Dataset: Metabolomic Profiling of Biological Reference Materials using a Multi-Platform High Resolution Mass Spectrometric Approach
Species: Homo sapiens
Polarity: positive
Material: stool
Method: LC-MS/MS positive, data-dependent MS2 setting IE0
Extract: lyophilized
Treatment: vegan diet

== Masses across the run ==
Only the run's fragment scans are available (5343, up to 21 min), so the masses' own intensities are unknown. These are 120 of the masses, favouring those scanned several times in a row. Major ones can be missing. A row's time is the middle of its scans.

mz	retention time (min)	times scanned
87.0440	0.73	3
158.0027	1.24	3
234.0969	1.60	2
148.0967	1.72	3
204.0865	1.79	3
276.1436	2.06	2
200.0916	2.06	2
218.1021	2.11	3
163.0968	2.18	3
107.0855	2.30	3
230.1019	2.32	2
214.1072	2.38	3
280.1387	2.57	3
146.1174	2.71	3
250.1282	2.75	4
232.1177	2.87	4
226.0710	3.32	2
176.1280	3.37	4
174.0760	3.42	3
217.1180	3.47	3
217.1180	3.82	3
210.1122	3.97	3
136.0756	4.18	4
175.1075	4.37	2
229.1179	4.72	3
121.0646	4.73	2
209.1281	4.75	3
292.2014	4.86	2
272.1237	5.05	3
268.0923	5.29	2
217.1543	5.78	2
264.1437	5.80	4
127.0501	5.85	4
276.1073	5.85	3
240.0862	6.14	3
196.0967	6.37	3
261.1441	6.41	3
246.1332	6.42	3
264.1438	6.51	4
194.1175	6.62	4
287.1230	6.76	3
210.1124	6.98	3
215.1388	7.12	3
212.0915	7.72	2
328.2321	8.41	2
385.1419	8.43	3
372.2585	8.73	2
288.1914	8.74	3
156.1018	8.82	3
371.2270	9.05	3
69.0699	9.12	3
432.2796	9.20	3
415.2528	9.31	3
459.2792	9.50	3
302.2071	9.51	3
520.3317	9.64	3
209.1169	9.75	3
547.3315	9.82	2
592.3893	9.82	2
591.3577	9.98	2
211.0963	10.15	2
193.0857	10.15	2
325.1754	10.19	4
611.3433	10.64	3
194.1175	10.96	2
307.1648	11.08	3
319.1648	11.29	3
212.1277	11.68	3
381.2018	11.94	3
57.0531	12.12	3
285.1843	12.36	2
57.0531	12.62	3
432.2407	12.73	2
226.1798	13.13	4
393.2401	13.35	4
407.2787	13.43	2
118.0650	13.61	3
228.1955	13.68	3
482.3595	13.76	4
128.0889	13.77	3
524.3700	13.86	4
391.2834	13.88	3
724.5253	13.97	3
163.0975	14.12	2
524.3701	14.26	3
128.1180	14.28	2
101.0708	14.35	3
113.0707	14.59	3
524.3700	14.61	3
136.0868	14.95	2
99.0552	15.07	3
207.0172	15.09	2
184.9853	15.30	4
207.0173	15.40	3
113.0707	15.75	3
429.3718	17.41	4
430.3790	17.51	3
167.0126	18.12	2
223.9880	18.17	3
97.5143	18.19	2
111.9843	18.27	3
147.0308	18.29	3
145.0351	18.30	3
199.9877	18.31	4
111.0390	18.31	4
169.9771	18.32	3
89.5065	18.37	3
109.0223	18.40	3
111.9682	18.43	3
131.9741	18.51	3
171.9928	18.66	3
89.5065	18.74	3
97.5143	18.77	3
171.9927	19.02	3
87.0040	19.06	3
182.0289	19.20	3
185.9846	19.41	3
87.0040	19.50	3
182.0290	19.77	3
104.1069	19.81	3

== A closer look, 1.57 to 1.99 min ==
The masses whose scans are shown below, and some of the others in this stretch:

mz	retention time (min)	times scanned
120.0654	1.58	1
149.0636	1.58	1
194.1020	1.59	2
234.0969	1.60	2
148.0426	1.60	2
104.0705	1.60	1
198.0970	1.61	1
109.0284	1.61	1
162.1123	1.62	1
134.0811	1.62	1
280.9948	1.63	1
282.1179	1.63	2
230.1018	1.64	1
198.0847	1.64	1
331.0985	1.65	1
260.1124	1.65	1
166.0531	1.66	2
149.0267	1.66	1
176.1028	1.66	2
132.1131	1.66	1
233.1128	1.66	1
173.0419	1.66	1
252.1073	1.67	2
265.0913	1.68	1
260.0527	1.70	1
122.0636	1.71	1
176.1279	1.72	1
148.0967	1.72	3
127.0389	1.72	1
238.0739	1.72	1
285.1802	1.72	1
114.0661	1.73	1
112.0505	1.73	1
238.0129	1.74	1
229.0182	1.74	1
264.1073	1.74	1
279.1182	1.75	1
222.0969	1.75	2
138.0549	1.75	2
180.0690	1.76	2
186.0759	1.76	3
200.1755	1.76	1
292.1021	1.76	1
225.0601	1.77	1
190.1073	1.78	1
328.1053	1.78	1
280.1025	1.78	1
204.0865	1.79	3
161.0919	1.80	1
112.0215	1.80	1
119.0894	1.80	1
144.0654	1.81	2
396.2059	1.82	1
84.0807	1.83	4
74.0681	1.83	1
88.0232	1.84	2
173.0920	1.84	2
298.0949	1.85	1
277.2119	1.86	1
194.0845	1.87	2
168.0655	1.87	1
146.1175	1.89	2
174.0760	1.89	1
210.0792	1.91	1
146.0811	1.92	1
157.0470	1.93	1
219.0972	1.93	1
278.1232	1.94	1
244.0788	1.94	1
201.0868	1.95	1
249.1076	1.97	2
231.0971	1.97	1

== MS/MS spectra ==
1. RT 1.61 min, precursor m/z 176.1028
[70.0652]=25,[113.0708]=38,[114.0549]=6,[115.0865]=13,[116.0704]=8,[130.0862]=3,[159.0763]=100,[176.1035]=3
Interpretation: Citrulline, C6H13N3O3, [M+H]+, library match (level 2). SMILES NC(=O)NCCCC(N)C(=O)O. Compound class: Organic acids and derivatives / Carboxylic acids and derivatives.
Fragment ions: 70.0652 C4H8N+; 113.0708 C5H9N2O+ (CH5NO2 lost); 114.0549 C5H8NO2+ (CH6N2O lost); 115.0865 C5H11N2O+ (CH3NO2 lost); 116.0704 C5H10NO2+ (CH4N2O lost); 159.0763 C6H11N2O3+ (NH3 lost); 176.1035 C6H14N3O3+ precursor

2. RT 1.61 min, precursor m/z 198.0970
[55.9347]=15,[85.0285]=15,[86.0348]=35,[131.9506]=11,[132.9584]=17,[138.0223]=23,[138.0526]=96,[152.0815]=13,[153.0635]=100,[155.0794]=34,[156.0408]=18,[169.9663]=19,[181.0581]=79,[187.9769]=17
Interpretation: The ion is C6H16NO6+. Another ion of the same compound would help confirm this.

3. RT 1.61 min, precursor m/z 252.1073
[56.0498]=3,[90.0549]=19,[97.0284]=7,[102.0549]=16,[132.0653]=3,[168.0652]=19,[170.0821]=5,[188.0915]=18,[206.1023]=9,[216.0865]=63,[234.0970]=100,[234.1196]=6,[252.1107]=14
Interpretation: Ion C9H18NO7+, likely [M+H]+ of C9H17NO7; structure open. Class: Carboxylic acids and derivatives.
Fragment ions: 90.0549 C3H8NO2+; 97.0284 C5H5O2+; 102.0549 C4H8NO2+; 168.0652 C8H10NO3+; 170.0821 C8H12NO3+; 188.0915 C8H14NO4+ (CH2O2 + H2O lost); 206.1023 C8H16NO5+ (CH2O2 lost); 216.0865 C9H14NO5+ (2 H2O lost); 234.0970 C9H16NO6+ (H2O lost)
Chance of each structure for C9H17NO7 [M+H]+: N-(1-Deoxy-1-fructosyl)alanine, CC(NCC1(O)OC(CO)C(O)C1O)C(=O)O, p=0.21; N-(1-deoxy-fructopyranos-1-yl)-alanine betaine, CC(NCC1(O)OCC(O)C(O)C1O)C(=O)O, p=0.16; CC(NC(C=O)C(O)C(O)C(O)CO)C(=O)O, p=0.14; CC(NCC(=O)C(O)C(O)C(O)CO)C(=O)O, p=0.04; other, p=0.45

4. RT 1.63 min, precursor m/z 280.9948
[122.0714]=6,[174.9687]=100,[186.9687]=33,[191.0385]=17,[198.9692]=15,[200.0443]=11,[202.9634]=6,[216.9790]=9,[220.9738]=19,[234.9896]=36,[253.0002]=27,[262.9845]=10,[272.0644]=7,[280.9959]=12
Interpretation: Reads as inorganic or metal-containing ion. A better scan would help confirm this.

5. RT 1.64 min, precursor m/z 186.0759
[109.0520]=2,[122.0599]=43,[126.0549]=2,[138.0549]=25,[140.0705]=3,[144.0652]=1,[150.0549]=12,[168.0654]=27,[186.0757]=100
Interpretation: The ion is C8H12NO4+.
Fragment ions: 122.0599 C7H8NO+ (CH2O2 + H2O lost); 138.0549 C7H8NO2+ (CH4O2 lost); 140.0705 C7H10NO2+ (CH2O2 lost); 150.0549 C8H8NO2+ (2 H2O lost); 168.0654 C8H10NO3+ (H2O lost); 186.0757 C8H12NO4+ precursor

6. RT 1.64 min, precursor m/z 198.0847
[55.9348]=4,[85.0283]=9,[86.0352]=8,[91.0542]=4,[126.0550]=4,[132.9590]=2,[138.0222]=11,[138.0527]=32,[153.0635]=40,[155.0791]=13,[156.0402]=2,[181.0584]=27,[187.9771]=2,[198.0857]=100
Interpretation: Elutes with scan 1, and the two masses fit one molecule, C6H13N3O3, as [M+H]+ there and [M+Na]+ here. Likely Citrulline, NC(=O)NCCCC(N)C(=O)O (C6H13N3O3, [M+Na]+).
Fragment ions: 85.0283 C4H5O2+; 126.0550 C6H8NO2+; 138.0527 C5H9NNaO2+ (CH4N2O lost); 153.0635 C5H10N2NaO2+ (CH3NO lost); 155.0791 C5H12N2NaO2+ (HNCO lost); 181.0584 C6H10N2NaO3+ (NH3 lost); 198.0857 C6H13N3NaO3+ precursor
Chance of each structure for C6H13N3O3 [M+Na]+: Citrulline, NC(=O)NCCCC(N)C(=O)O, p=0.85; other, p=0.15

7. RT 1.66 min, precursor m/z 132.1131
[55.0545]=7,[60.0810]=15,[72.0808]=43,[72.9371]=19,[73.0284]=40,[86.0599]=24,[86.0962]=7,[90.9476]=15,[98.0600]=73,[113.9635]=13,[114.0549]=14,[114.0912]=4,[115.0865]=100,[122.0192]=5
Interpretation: Tentatively N-carbamoylputrescine, NCCCCNC(N)=O (C5H13N3O, [M+H]+). Class: Carboximidic acids and derivatives.
Fragment ions: 55.0545 C4H7+ (CH7N3O lost); 60.0810 C3H10N+ (C2H4N2O lost); 72.0808 C4H10N+ (CH4N2O lost); 86.0599 C4H8NO+ (CH6N2 lost); 115.0865 C5H11N2O+ (NH3 lost)
Chance of each structure for C5H13N3O [M+H]+: N-carbamoylputrescine, NCCCCNC(N)=O, p=0.53; other, p=0.47

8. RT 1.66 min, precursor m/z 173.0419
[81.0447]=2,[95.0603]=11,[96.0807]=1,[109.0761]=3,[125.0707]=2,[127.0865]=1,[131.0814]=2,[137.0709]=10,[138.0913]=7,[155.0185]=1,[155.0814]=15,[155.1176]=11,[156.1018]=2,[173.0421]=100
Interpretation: Tentative composition C5H10NaO5+. Another ion of the same compound would help confirm this.

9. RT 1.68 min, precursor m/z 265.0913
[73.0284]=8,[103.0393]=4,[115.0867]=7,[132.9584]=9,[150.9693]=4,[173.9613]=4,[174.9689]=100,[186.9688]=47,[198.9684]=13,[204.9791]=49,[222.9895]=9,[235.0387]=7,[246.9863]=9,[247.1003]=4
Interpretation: The ion is C10H17O8+. Another ion of the same compound would help confirm this. Some main peaks are unassigned, so the spectrum may be mixed.

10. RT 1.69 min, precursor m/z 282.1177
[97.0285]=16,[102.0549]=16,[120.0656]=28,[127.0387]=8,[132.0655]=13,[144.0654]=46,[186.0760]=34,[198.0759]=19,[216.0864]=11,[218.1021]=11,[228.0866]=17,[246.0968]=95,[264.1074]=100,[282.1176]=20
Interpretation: Ion C10H20NO8+, likely [M+H]+ of C10H19NO8; structure open.
Fragment ions: 97.0285 C5H5O2+; 102.0549 C4H8NO2+; 120.0656 C4H10NO3+; 127.0387 C6H7O3+; 132.0655 C5H10NO3+; 144.0654 C6H10NO3+; 186.0760 C8H12NO4+; 198.0759 C9H12NO4+; 216.0864 C9H14NO5+; 218.1021 C9H16NO5+ (CH2O2 + H2O lost); 228.0866 C10H14NO5+ (3 H2O lost); 246.0968 C10H16NO6+ (2 H2O lost); 264.1074 C10H18NO7+ (H2O lost); 282.1176 C10H20NO8+ precursor
Chance of each structure for C10H19NO8 [M+H]+: CC(O)C(NCC1(O)OCC(O)C(O)C1O)C(=O)O, p=0.09; CC(O)C(NCC(=O)C(O)C(O)C(O)CO)C(=O)O, p=0.06; CC(O)C(NC(C=O)C(O)C(O)C(O)CO)C(=O)O (in silico), p=0.06; N-(1-Deoxy-1-fructosyl)threonine, CC(O)C(NCC1(O)OC(CO)C(O)C1O)C(=O)O, p=0.04; other, p=0.75

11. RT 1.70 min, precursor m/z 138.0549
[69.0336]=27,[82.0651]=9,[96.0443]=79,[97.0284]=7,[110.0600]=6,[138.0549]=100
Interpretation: The ion is C7H8NO2+. May be an in-source fragment.
Fragment ions: 69.0336 C4H5O+ (C3H3NO lost); 82.0651 C5H8N+ (C2O2 lost); 96.0443 C5H6NO+ (C2H2O lost); 97.0284 C5H5O2+ (C2H3N lost); 110.0600 C6H8NO+ (CO lost); 138.0549 C7H8NO2+ precursor

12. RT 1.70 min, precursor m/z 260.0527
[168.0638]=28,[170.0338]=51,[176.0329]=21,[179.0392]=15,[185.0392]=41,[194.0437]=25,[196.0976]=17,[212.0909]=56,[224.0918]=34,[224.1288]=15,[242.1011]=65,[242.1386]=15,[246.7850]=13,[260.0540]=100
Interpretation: The ion is C8H15KNO6+. Another ion of the same compound would help confirm this.

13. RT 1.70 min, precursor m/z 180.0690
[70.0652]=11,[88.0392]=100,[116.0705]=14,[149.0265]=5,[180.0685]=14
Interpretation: Likely 2-(methylamino)-4-methylsulfinylbutanoic acid, CNC(CC[S+](C)[O-])C(=O)O (C6H13NO3S, [M+H]+). Class: Carboxylic acids and derivatives.
Fragment ions: 70.0652 C4H8N+; 88.0392 C3H6NO2+ (C3H8OS lost); 116.0705 C5H10NO2+ (CH4OS lost); 149.0265 C5H9O3S+ (CH5N lost); 180.0685 C6H14NO3S+ precursor
Chance of each structure for C6H13NO3S [M+H]+: 2-(methylamino)-4-methylsulfinylbutanoic acid, CNC(CC[S+](C)[O-])C(=O)O, p=0.74; other, p=0.26

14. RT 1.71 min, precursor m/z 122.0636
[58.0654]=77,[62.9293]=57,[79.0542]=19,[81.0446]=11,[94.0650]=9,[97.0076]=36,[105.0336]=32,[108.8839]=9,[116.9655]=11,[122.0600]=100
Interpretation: Small ions: 58.0654 C3H8N+.

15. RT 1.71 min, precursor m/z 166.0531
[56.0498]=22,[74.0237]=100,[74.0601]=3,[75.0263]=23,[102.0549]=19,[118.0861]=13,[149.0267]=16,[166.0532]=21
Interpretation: [M+H]+, C5H11NO3S, C[S+]([O-])CCC(N)C(=O)O, Methionine sulfoxide [level 2]. Class: Organic acids and derivatives > Carboxylic acids and derivatives.
Fragment ions: 56.0498 C3H6N+; 74.0237 C2H4NO2+ (C3H8OS lost); 74.0601 C3H8NO+ (C2H4O2S lost); 102.0549 C4H8NO2+ (CH4OS lost); 149.0267 C5H9O3S+ (NH3 lost); 166.0532 C5H12NO3S+ precursor

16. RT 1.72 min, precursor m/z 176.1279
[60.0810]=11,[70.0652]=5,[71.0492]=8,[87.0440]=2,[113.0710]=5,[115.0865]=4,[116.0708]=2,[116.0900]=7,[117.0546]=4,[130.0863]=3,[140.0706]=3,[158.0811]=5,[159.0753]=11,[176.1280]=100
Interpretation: Ion C8H18NO3+, likely [M+H]+ of C8H17NO3; structure open.

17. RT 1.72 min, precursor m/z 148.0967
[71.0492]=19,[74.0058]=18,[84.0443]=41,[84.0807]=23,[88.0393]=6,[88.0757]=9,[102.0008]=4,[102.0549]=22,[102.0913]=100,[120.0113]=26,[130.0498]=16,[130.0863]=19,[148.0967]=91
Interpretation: The ion is C6H14NO3+. Class: Carboxylic acids and derivatives.
Fragment ions: 71.0492 C4H7O+ (C2H7NO2 lost); 84.0443 C4H6NO+; 84.0807 C5H10N+ (CH2O2 + H2O lost); 88.0393 C3H6NO2+ (C3H8O lost); 88.0757 C4H10NO+ (C2H4O2 lost); 102.0549 C4H8NO2+ (C2H6O lost); 102.0913 C5H12NO+ (CH2O2 lost); 130.0863 C6H12NO2+ (H2O lost); 148.0967 C6H14NO3+ precursor

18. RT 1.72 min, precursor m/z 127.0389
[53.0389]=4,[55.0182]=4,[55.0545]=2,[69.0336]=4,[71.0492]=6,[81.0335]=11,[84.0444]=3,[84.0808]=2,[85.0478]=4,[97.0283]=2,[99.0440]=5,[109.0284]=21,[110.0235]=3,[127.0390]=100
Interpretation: Mass differences fit H2O to 109.0284, CO to 99.0440, CH2O2 to 81.0335, C2H2O3 to 53.0389. Small ions: 109.0284 C6H5O2+, 99.0440 C5H7O2+, 97.0283 C5H5O2+, 81.0335 C5H5O+, 71.0492 C4H7O+, 69.0336 C4H5O+, 55.0545 C4H7+, 55.0182 C3H3O+, 53.0389 C4H5+.

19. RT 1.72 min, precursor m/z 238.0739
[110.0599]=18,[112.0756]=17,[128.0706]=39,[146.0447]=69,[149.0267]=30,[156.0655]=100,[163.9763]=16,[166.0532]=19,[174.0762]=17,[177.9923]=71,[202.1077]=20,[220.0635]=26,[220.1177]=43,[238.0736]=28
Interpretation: Tentative composition C8H16NO5S+. This spectrum alone may not be enough to confirm it.
Fragment ions: 110.0599 C6H8NO+; 112.0756 C6H10NO+; 128.0706 C6H10NO2+; 146.0447 C5H8NO4+ (C3H8OS lost); 149.0267 C5H9O3S+ (C3H7NO2 lost); 156.0655 C7H10NO3+; 166.0532 C5H12NO3S+ (C3H4O2 lost); 174.0762 C7H12NO4+ (CH4OS lost); 220.0635 C8H14NO4S+ (H2O lost); 238.0736 C8H16NO5S+ precursor
Chance of each structure for C8H15NO5S [M+H]+: CC(O)C(=O)NC(CCS(C)=O)C(=O)O (in silico), p=0.11; other, p=0.89

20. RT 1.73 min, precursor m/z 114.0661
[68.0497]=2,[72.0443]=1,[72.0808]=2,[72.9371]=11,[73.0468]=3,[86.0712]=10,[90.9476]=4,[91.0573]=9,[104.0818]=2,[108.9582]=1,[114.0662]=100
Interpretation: The ion is C4H8N3O+. A better scan would help confirm this.

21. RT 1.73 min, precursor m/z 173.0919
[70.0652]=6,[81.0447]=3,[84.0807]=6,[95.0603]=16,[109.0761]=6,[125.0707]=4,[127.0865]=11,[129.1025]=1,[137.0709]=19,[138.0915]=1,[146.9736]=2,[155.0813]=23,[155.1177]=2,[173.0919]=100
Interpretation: The ion is C7H13N2O3+.
Fragment ions: 70.0652 C4H8N+; 81.0447 C4H5N2+ (C3H8O3 lost); 84.0807 C5H10N+ (C2H3NO3 lost); 95.0603 C5H7N2+ (C2H6O3 lost); 109.0761 C6H9N2+ (CH2O2 + H2O lost); 125.0707 C6H9N2O+ (CH4O2 lost); 127.0865 C6H11N2O+ (CH2O2 lost); 129.1025 C6H13N2O+ (CO2 lost); 137.0709 C7H9N2O+ (2 H2O lost); 155.0813 C7H11N2O2+ (H2O lost); 173.0919 C7H13N2O3+ precursor

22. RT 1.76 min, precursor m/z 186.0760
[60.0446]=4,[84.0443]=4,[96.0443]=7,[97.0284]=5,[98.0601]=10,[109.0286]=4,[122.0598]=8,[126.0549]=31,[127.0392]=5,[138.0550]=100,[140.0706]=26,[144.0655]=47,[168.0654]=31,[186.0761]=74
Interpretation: The ion is C8H12NO4+. Class: Organooxygen compounds. May be an in-source fragment.
Fragment ions: 60.0446 C2H6NO+; 84.0443 C4H6NO+; 96.0443 C5H6NO+ (C3H6O3 lost); 97.0284 C5H5O2+ (C3H7NO2 lost); 98.0601 C5H8NO+ (C3H4O3 lost); 122.0598 C7H8NO+ (CH2O2 + H2O lost); 126.0549 C6H8NO2+ (C2H4O2 lost); 127.0392 C6H7O3+ (C2H5NO lost); 138.0550 C7H8NO2+ (CH4O2 lost); 140.0706 C7H10NO2+ (CH2O2 lost); 144.0655 C6H10NO3+ (C2H2O lost); 168.0654 C8H10NO3+ (H2O lost); 186.0761 C8H12NO4+ precursor

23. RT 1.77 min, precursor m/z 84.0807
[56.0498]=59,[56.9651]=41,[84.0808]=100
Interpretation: The ion is C5H10N+. May be an in-source fragment.
Fragment ions: 56.0498 C3H6N+ (C2H4 lost); 84.0808 C5H10N+ precursor

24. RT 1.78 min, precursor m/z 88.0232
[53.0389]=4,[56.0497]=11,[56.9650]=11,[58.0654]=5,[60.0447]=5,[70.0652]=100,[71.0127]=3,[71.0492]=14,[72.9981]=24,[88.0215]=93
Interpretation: Small ions: 56.0497 C3H6N+.

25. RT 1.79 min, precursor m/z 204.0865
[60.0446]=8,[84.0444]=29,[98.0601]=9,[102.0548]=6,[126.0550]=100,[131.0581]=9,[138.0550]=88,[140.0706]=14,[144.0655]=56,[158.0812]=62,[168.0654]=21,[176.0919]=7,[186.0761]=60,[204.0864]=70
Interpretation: [M+H-H2O]+ of C8H15NO6; probably N-acetylglucosamine, CC(=O)NC1C(O)OC(CO)C(O)C1O or a near isomer.
Fragment ions: 60.0446 C2H6NO+; 84.0444 C4H6NO+; 98.0601 C5H8NO+; 102.0548 C4H8NO2+; 126.0550 C6H8NO2+ (C2H6O3 lost); 138.0550 C7H8NO2+; 140.0706 C7H10NO2+ (CH2O2 + H2O lost); 144.0655 C6H10NO3+ (C2H4O2 lost); 158.0812 C7H12NO3+ (CH2O2 lost); 168.0654 C8H10NO3+ (2 H2O lost); 176.0919 C7H14NO4+ (CO lost); 186.0761 C8H12NO4+ (H2O lost); 204.0864 C8H14NO5+ precursor
Chance of each structure for C8H15NO6 [M+H-H2O]+: N-acetylglucosamine, CC(=O)NC1C(O)OC(CO)C(O)C1O, p=0.22; N-Acetyl-D-Mannosamine, CC(=O)NC(C=O)C(O)C(O)C(O)CO, p=0.05; other, p=0.73

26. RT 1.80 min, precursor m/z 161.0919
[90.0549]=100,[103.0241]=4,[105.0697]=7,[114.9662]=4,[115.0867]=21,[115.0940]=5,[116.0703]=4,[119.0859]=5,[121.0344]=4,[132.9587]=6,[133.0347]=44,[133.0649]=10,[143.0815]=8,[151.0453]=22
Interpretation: [M+H]+ of C6H12N2O3; probably alanyl-L-alanine, CC(N)C(=O)NC(C)C(=O)O or a near isomer. Class: Carboxylic acids and derivatives.
Fragment ions: 90.0549 C3H8NO2+ (C3H5NO lost); 115.0867 C5H11N2O+ (CH2O2 lost); 143.0815 C6H11N2O2+ (H2O lost)

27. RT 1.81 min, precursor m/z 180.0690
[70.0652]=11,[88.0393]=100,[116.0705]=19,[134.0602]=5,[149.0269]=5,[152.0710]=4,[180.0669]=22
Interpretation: The ion is C6H14NO3S+. Class: Carboxylic acids and derivatives.
Fragment ions: 70.0652 C4H8N+; 88.0393 C3H6NO2+ (C3H8OS lost); 116.0705 C5H10NO2+ (CH4OS lost); 149.0269 C5H9O3S+ (CH5N lost); 180.0669 C6H14NO3S+ precursor

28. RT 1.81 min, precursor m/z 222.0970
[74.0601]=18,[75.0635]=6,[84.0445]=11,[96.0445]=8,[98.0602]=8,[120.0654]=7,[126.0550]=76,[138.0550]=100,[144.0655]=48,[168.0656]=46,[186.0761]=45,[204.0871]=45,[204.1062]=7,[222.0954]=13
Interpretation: Appears at about the same time as scan 25, and together they fit one molecule, C8H15NO6, as [M+H-H2O]+ there and [M+H]+ here. Neutral formula C8H15NO6 ([M+H]+); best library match N-acetylglucosamine, SMILES CC(=O)NC1C(O)OC(CO)C(O)C1O. The isomer N-Acetyl-D-Mannosamine (CC(O)=NC(C=O)C(O)C(O)C(O)CO) fits about as well. Belongs to Organic oxygen compounds / Organooxygen compounds.
Fragment ions: 84.0445 C4H6NO+; 96.0445 C5H6NO+; 98.0602 C5H8NO+; 126.0550 C6H8NO2+; 138.0550 C7H8NO2+; 144.0655 C6H10NO3+ (C2H6O3 lost); 168.0656 C8H10NO3+ (3 H2O lost); 186.0761 C8H12NO4+ (2 H2O lost); 204.0871 C8H14NO5+ (H2O lost); 222.0954 C8H16NO6+ precursor

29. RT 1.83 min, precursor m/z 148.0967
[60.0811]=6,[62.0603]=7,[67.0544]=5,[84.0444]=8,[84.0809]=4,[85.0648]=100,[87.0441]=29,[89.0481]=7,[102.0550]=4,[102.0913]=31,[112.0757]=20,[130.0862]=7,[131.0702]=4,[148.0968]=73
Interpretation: The ion is C6H14NO3+.
Fragment ions: 60.0811 C3H10N+ (C3H4O3 lost); 62.0603 C2H8NO+ (C4H6O2 lost); 67.0544 C5H7+; 84.0444 C4H6NO+; 84.0809 C5H10N+ (CH2O2 + H2O lost); 85.0648 C5H9O+ (CH5NO2 lost); 87.0441 C4H7O2+ (C2H7NO lost); 102.0913 C5H12NO+ (CH2O2 lost); 112.0757 C6H10NO+ (2 H2O lost); 130.0862 C6H12NO2+ (H2O lost); 131.0702 C6H11O3+ (NH3 lost); 148.0968 C6H14NO3+ precursor

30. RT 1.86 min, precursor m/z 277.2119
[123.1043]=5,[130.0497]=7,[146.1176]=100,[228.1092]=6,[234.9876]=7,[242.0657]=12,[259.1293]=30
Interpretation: Small ions: 146.1176 C7H16NO2+. Tentative formulas, best first: C13H29N2O4+, score 0.15.

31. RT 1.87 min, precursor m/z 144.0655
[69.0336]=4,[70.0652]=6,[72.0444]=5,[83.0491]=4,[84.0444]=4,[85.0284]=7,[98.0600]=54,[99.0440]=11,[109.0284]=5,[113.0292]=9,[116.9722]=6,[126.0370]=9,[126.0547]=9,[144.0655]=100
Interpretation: Appears at about the same time as scan 26, and the two masses fit one molecule, C6H12N2O3, as [M+H]+ there and [M+H-NH3]+ here. That would make the ion C6H10NO3+.
Fragment ions: 69.0336 C4H5O+ (C2H5NO2 lost); 70.0652 C4H8N+ (C2H2O3 lost); 72.0444 C3H6NO+ (C3H4O2 lost); 83.0491 C5H7O+ (CH3NO2 lost); 84.0444 C4H6NO+ (C2H4O2 lost); 85.0284 C4H5O2+ (C2H5NO lost); 98.0600 C5H8NO+ (CH2O2 lost); 99.0440 C5H7O2+ (CH3NO lost); 109.0284 C6H5O2+ (H2O + NH3 lost); 126.0547 C6H8NO2+ (H2O lost); 144.0655 C6H10NO3+ precursor

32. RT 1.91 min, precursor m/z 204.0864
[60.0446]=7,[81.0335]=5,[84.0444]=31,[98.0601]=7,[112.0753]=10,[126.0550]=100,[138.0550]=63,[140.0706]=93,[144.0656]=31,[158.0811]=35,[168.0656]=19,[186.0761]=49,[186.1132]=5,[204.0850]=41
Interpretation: The ion is C8H14NO5+.
Fragment ions: 60.0446 C2H6NO+; 81.0335 C5H5O+; 84.0444 C4H6NO+; 98.0601 C5H8NO+; 112.0753 C6H10NO+ (C2H4O4 lost); 126.0550 C6H8NO2+ (C2H6O3 lost); 138.0550 C7H8NO2+; 140.0706 C7H10NO2+ (CH2O2 + H2O lost); 144.0656 C6H10NO3+ (C2H4O2 lost); 158.0811 C7H12NO3+ (CH2O2 lost); 168.0656 C8H10NO3+ (2 H2O lost); 186.0761 C8H12NO4+ (H2O lost); 204.0850 C8H14NO5+ precursor

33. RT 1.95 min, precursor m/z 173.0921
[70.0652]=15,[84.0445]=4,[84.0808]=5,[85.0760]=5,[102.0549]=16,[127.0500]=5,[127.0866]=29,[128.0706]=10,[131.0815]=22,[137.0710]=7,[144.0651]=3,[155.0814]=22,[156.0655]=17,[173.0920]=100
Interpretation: Ion C7H13N2O3+, likely [M+H]+ of C7H12N2O3; structure open. Class: Carboxylic acids and derivatives.
Fragment ions: 70.0652 C4H8N+; 84.0445 C4H6NO+ (C3H7NO2 lost); 84.0808 C5H10N+ (C2H3NO3 lost); 85.0760 C4H9N2+ (C3H4O3 lost); 102.0549 C4H8NO2+ (C3H5NO lost); 127.0500 C5H7N2O2+ (C2H6O lost); 127.0866 C6H11N2O+ (CH2O2 lost); 128.0706 C6H10NO2+ (CH3NO lost); 131.0815 C5H11N2O2+ (C2H2O lost); 137.0710 C7H9N2O+ (2 H2O lost); 144.0651 C6H10NO3+ (CH3N lost); 155.0814 C7H11N2O2+ (H2O lost); 156.0655 C7H10NO3+ (NH3 lost); 173.0920 C7H13N2O3+ precursor

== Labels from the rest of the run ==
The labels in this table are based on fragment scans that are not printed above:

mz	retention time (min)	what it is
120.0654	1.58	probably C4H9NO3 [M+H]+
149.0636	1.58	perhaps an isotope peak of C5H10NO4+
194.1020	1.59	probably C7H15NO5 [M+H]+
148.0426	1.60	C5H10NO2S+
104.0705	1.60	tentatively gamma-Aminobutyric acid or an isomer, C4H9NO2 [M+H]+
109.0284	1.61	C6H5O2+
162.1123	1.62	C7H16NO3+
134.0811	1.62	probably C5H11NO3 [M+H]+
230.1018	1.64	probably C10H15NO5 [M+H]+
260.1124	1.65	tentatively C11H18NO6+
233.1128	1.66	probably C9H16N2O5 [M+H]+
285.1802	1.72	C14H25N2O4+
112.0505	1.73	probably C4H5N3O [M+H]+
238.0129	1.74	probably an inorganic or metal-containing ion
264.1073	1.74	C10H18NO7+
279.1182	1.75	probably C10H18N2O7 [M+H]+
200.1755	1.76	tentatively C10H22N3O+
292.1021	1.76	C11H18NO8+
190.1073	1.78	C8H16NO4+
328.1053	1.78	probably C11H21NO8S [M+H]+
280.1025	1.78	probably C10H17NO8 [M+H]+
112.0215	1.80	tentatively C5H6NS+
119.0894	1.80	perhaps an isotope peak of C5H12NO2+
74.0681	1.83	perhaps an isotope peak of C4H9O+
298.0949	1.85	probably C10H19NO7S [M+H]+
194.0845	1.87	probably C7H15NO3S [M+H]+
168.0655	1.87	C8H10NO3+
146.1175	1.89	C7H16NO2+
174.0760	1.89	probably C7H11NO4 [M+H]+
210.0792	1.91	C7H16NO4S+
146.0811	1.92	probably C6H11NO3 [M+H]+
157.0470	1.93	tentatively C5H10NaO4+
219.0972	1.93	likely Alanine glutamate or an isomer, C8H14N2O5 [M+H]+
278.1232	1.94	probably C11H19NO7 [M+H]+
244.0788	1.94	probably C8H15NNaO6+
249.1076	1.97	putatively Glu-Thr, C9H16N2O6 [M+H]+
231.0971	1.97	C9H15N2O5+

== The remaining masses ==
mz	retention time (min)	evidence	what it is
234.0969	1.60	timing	probably [M+H-H2O]+ of the molecule that gives 252.1073 (C9H17NO7)
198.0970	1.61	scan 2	probably C6H16NO6+
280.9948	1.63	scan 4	probably an inorganic or metal-containing ion
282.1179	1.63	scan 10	probably C10H19NO8 [M+H]+
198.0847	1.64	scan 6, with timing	probably [M+Na]+ of the molecule that gives 176.1028 (putatively Citrulline)
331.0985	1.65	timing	probably [2M+H]+ of the molecule that gives 166.0531 (putatively Methionine sulfoxide)
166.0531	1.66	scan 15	putatively Methionine sulfoxide, C5H11NO3S [M+H]+
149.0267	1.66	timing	probably [M+H-NH3]+ of the molecule that gives 166.0531 (putatively Methionine sulfoxide)
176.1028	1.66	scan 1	putatively Citrulline, C6H13N3O3 [M+H]+
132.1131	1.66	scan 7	tentatively N-carbamoylputrescine, C5H13N3O [M+H]+
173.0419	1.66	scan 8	tentatively C5H10NaO5+
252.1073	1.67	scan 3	probably C9H17NO7 [M+H]+
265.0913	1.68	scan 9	probably C10H17O8+ (the spectrum may be mixed)
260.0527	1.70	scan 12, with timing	probably [M+K]+ of the molecule that gives 222.0969 (putatively N-acetylglucosamine or an isomer)
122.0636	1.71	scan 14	no label
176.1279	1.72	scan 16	probably C8H17NO3 [M+H]+
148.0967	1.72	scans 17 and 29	C6H14NO3+
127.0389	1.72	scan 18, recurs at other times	no label (perhaps background, or a peak's tail)
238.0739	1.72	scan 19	tentatively C8H16NO5S+
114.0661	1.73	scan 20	probably C4H8N3O+
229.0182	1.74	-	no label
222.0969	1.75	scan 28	putatively N-acetylglucosamine or an isomer, C8H15NO6 [M+H]+
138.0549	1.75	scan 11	C7H8NO2+
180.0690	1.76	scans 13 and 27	likely 2-(methylamino)-4-methylsulfinylbutanoic acid, C6H13NO3S [M+H]+
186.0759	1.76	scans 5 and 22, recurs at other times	C8H12NO4+ (perhaps background, or a peak's tail)
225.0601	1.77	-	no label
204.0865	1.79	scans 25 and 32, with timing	probably [M+H-H2O]+ of the molecule that gives 222.0969 (putatively N-acetylglucosamine or an isomer)
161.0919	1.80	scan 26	likely alanyl-L-alanine or an isomer, C6H12N2O3 [M+H]+
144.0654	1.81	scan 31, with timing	probably [M+H-NH3]+ of the molecule that gives 161.0919 (likely alanyl-L-alanine or an isomer)
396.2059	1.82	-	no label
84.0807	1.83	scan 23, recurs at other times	C5H10N+ (perhaps background, or a peak's tail)
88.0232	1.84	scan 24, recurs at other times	no label (perhaps background, or a peak's tail)
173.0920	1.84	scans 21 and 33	probably C7H12N2O3 [M+H]+
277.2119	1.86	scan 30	no label
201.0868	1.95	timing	probably [M+H-H2O]+ of the molecule that gives 219.0972 (likely Alanine glutamate or an isomer)

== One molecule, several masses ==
- At 1.66 min, 3 masses probably come from one molecule, putatively Methionine sulfoxide (C5H11NO3S): 166.0531 [M+H]+, 331.0985 [2M+H]+ and 149.0267 [M+H-NH3]+.
- At 1.66 min, 2 masses probably come from one molecule, putatively Citrulline (C6H13N3O3): 176.1028 [M+H]+ and 198.0847 [M+Na]+.
- At 1.67 min, 2 masses probably come from one molecule, C9H17NO7: 252.1073 [M+H]+ and 234.0969 [M+H-H2O]+.
- At 1.75 min, 3 masses probably come from one molecule, putatively N-acetylglucosamine or an isomer (C8H15NO6): 222.0969 [M+H]+, 260.0527 [M+K]+ and 204.0865 [M+H-H2O]+.
- At 1.80 min, 2 masses probably come from one molecule, likely alanyl-L-alanine or an isomer (C6H12N2O3): 161.0919 [M+H]+ and 144.0654 [M+H-NH3]+.
- At 1.93 min, 2 masses probably come from one molecule, likely Alanine glutamate or an isomer (C8H14N2O5): 219.0972 [M+H]+ and 201.0868 [M+H-H2O]+.